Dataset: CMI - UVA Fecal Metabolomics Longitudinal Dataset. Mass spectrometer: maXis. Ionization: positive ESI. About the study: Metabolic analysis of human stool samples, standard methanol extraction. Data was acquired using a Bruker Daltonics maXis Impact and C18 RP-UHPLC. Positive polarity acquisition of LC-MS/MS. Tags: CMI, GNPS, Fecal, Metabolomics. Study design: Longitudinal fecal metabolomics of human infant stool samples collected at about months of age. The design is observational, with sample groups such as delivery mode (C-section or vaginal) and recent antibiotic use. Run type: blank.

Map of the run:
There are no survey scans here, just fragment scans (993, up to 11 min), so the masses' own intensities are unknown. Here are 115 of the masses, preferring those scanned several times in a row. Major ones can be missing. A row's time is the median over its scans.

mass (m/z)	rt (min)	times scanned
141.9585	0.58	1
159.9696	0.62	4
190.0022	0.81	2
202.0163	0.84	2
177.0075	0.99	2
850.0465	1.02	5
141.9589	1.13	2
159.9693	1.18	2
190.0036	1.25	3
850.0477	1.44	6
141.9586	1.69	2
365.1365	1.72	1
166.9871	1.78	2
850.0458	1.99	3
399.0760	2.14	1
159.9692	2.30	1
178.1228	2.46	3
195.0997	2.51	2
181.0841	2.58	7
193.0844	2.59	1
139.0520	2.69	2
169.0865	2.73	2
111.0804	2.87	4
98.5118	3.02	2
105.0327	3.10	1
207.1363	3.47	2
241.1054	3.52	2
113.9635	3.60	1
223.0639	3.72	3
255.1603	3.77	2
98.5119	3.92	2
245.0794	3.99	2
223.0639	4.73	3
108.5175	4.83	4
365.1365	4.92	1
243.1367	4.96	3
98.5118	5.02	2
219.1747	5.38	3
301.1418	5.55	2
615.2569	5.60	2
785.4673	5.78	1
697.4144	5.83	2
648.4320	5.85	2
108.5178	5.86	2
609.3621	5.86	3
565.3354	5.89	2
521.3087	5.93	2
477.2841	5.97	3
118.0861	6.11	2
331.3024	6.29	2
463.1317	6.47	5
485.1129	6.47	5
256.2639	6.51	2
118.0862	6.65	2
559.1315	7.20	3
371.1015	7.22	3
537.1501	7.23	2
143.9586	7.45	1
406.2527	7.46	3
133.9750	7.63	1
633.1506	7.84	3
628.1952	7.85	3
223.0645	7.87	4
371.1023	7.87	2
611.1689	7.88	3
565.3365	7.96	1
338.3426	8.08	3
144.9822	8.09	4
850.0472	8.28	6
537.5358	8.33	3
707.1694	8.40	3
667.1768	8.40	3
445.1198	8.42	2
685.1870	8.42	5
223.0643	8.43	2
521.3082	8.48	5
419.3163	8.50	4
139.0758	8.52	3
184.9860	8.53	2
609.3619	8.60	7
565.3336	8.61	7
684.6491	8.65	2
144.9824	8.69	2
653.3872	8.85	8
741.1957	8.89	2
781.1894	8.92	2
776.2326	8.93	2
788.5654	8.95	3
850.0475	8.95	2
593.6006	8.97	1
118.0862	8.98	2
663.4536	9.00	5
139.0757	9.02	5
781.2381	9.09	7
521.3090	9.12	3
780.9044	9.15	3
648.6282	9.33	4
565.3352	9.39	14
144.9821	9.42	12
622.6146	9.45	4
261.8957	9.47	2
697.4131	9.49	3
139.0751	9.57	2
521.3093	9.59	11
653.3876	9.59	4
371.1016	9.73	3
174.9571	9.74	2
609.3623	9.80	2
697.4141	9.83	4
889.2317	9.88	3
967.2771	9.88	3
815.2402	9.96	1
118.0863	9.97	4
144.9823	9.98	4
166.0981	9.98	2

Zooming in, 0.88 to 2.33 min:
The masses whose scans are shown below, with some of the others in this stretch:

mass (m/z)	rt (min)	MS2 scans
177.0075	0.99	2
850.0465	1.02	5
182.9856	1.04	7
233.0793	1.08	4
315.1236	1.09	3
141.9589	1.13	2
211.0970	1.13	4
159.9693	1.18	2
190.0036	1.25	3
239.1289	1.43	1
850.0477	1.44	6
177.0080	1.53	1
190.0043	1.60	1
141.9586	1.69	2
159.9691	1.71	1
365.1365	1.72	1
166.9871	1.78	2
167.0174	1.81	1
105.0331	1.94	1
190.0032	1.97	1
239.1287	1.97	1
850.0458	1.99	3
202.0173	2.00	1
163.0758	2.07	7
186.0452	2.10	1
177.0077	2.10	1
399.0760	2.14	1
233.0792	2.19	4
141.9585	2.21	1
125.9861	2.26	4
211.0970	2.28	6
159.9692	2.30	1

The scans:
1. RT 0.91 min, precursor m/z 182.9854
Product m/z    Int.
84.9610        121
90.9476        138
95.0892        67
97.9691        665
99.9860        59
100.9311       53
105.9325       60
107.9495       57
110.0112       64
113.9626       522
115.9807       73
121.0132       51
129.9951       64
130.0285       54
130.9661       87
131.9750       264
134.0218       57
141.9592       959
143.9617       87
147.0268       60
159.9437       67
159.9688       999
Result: Reads as inorganic or metal-containing ion.

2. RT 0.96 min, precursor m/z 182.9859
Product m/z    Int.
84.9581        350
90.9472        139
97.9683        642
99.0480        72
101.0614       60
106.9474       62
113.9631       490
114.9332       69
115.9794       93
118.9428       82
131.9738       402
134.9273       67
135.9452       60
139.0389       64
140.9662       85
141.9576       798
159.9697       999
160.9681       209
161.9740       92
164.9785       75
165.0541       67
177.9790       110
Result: Reads as inorganic or metal-containing ion.

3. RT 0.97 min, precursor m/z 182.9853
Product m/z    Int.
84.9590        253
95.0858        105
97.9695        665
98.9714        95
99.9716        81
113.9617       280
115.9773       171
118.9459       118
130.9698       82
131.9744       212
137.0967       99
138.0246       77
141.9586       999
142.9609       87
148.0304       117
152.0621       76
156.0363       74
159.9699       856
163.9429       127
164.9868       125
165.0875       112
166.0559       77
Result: Reads as inorganic or metal-containing ion. This scan alone may not settle the call.

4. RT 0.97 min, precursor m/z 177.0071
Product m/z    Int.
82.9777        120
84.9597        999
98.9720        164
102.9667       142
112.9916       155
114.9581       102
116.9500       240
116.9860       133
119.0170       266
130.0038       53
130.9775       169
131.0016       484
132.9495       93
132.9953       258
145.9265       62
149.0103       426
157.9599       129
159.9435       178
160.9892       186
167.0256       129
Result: Mass differences fit CH2O2 to 131.0016, C2H4O2 to 116.9860, CH2O2 + H2O to 112.9916. No confident formula. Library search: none.

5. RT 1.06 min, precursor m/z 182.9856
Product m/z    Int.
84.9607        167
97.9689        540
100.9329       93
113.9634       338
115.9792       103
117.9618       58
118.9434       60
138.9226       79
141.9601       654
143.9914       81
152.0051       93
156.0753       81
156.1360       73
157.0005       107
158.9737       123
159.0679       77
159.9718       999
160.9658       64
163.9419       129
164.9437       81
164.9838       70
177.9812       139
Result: Reads as inorganic or metal-containing ion.

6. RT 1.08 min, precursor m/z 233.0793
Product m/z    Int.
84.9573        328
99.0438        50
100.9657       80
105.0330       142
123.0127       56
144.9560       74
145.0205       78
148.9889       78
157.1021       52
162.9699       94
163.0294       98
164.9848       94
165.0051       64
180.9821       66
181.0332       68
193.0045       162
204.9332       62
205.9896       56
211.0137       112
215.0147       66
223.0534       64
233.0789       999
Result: The ion is C11H14NaO4+. This ion alone may not settle the call.

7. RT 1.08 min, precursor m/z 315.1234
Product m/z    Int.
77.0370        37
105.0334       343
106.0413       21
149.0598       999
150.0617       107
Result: Likely Diethylene glycol dibenzoate, O=C(OCCOCCOC(=O)c1ccccc1)c1ccccc1 (C18H18O5, [M+H]+).
Ranked candidates for C18H18O5 [M+H]+:
  Diethylene glycol dibenzoate, O=C(OCCOCCOC(=O)c1ccccc1)c1ccccc1: 84%
  not listed: 16%
Peak formulas, by exact mass:
  149.0598 C9H9O2+ (*CCOC(=O)c1ccccc1)
  105.0334 C7H5O+ benzoyl

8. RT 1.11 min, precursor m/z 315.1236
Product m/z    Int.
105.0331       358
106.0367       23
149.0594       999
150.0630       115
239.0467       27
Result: [M+H]+ of C18H18O5; best candidate, uncertain: Diethylene glycol dibenzoate, O=C(OCCOCCOC(=O)c1ccccc1)c1ccccc1. This ion alone may not settle the call.
Peak formulas, by exact mass:
  149.0594 C9H9O2+
  105.0331 C7H5O+

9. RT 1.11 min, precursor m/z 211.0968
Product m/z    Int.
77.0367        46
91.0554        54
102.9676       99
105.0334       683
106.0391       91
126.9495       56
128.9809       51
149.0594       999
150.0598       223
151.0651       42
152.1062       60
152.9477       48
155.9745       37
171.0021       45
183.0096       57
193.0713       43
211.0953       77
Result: Likely 2-(2-Hydroxyethoxy)ethyl benzoate, O=C(OCCOCCO)c1ccccc1 (C11H14O4, [M+H]+). Likely class: Benzene and substituted derivatives. This scan alone may not settle the call.
Ranked candidates for C11H14O4 [M+H]+:
  2-(2-Hydroxyethoxy)ethyl benzoate, O=C(OCCOCCO)c1ccccc1: 77%
  not listed: 23%
Peak formulas, by exact mass:
  211.0953 C11H15O4+ (precursor)
  149.0594 C9H9O2+ (*CCOC(=O)c1ccccc1)
  105.0334 C7H5O+ benzoyl

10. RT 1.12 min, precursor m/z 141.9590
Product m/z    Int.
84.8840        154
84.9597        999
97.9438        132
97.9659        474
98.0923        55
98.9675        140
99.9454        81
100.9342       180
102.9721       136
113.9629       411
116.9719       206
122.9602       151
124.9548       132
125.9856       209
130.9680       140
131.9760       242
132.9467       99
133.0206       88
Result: Reads as inorganic or metal-containing ion.

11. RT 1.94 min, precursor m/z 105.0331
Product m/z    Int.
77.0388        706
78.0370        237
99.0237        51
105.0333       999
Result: Tentative composition C7H5O+.
Peak formulas, by exact mass:
  105.0333 C7H5O+ (precursor)
  77.0388 C6H5+ loss of CO

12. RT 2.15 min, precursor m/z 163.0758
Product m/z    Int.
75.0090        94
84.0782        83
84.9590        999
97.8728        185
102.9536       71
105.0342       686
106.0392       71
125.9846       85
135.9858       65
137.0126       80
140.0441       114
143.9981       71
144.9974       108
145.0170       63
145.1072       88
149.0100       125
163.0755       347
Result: The ion is C10H11O2+. Much of the strong signal is not assigned to this ion.

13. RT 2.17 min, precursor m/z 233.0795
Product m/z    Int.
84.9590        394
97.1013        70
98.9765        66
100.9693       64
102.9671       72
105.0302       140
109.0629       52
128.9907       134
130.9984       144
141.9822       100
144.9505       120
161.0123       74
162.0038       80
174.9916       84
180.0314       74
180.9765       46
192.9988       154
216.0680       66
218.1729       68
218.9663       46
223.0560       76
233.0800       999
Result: Tentative composition C11H14NaO4+. This ion alone may not settle the call.

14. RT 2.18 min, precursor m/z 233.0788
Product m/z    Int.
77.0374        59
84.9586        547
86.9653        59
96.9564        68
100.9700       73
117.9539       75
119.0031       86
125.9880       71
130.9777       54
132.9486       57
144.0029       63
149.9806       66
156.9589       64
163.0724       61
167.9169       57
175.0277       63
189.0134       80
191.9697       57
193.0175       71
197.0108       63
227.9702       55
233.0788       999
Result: Tentative composition C11H14NaO4+. This ion alone may not settle the call.

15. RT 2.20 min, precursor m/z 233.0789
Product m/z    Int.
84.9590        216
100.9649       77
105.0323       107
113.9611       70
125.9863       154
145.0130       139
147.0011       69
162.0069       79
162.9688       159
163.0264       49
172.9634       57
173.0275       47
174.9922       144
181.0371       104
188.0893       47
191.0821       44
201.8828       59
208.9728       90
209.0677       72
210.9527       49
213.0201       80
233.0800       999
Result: Tentative composition C11H14NaO4+. This ion alone may not settle the call.

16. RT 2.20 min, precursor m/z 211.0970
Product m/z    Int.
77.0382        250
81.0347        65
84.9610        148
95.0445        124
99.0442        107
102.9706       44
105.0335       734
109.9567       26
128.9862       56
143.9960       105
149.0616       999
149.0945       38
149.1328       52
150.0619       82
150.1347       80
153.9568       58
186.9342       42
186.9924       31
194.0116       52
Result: Likely formula C11H14O4 ([M+H]+, ion C11H15O4+). Much of the strong signal is not assigned to this ion.

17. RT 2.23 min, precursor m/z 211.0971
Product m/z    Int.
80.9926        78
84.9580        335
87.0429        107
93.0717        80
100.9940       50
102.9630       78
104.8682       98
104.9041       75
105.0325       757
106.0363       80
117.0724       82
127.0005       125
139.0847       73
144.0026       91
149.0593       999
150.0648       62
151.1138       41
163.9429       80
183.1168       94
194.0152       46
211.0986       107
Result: [M+H]+ of C11H14O4; best candidate, uncertain: 2-(2-Hydroxyethoxy)ethyl benzoate, O=C(OCCOCCO)c1ccccc1.
Ranked candidates for C11H14O4 [M+H]+:
  2-(2-Hydroxyethoxy)ethyl benzoate, O=C(OCCOCCO)c1ccccc1: 58%
  not listed: 42%
Peak formulas, by exact mass:
  211.0986 C11H15O4+ (precursor)
  149.0593 C9H9O2+ loss of C2H6O2
  105.0325 C7H5O+

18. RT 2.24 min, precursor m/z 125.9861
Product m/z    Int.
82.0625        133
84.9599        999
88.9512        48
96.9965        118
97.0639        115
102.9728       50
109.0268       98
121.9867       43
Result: Reads as inorganic or metal-containing ion.

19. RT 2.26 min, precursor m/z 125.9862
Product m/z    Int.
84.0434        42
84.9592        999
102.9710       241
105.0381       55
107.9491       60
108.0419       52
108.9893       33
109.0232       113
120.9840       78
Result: Reads as calcium adduct ion (CaC3H4NO2+).

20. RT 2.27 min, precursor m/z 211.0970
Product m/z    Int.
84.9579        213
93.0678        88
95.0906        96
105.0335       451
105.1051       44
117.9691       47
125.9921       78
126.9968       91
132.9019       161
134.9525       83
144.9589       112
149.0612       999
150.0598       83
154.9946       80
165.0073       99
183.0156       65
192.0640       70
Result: Likely formula C11H14O4 ([M+H]+, ion C11H15O4+).

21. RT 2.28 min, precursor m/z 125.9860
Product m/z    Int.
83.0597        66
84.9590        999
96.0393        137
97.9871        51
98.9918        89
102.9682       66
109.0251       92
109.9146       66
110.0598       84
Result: Reads as inorganic or metal-containing ion.

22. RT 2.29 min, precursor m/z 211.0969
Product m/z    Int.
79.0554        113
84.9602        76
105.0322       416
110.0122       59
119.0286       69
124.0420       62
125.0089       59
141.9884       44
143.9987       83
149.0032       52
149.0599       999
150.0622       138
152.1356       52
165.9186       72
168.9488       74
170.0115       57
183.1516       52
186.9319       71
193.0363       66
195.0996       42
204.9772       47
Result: Likely 2-(2-Hydroxyethoxy)ethyl benzoate, O=C(OCCOCCO)c1ccccc1 (C11H14O4, [M+H]+). Likely class: Benzene and substituted derivatives. This scan alone may not settle the call.
Ranked candidates for C11H14O4 [M+H]+:
  2-(2-Hydroxyethoxy)ethyl benzoate, O=C(OCCOCCO)c1ccccc1: 77%
  not listed: 23%
Peak formulas, by exact mass:
  149.0599 C9H9O2+ (*CCOC(=O)c1ccccc1)

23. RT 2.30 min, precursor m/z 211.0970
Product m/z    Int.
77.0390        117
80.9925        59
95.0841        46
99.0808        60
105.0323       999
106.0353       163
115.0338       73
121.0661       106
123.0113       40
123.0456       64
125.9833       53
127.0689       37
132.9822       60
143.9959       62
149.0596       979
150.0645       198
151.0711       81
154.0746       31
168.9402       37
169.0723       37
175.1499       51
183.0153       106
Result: The ion is C11H15O4+. This scan alone may not settle the call.

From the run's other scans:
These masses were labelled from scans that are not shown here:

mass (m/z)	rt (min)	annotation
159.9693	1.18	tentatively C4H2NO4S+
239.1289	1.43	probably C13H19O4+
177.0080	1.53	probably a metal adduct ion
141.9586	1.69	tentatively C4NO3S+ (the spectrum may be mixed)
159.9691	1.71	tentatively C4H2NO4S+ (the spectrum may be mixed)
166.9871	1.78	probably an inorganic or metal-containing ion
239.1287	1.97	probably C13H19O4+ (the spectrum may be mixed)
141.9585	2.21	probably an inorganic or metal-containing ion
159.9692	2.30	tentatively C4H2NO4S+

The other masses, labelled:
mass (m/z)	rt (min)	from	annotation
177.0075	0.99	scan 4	unlabelled
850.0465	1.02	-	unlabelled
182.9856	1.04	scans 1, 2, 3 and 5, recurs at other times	probably an inorganic or metal-containing ion (perhaps background, or a peak's tail)
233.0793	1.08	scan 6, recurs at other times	probably C11H14NaO4+ (perhaps background, or a peak's tail)
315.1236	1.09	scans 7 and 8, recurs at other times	likely Diethylene glycol dibenzoate, C18H18O5 [M+H]+, usually a lab contaminant (perhaps background, or a peak's tail)
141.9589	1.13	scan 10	probably an inorganic or metal-containing ion
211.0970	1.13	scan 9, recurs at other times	likely 2-(2-Hydroxyethoxy)ethyl benzoate, C11H14O4 [M+H]+, usually a lab contaminant (perhaps background, or a peak's tail)
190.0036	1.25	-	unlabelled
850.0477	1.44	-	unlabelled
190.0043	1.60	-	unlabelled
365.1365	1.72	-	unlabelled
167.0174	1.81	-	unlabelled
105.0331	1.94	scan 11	tentatively C7H5O+
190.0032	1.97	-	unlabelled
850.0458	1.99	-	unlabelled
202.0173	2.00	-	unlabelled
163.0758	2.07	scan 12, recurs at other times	probably C10H11O2+ (the spectrum may be mixed) (perhaps background, or a peak's tail)
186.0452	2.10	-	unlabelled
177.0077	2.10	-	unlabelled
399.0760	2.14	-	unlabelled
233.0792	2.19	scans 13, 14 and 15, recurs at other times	tentatively C11H14NaO4+ (perhaps background, or a peak's tail)
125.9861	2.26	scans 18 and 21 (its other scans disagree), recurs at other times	probably an inorganic or metal-containing ion (perhaps background, or a peak's tail)
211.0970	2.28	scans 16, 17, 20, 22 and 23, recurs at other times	likely 2-(2-Hydroxyethoxy)ethyl benzoate, C11H14O4 [M+H]+, usually a lab contaminant (perhaps background, or a peak's tail)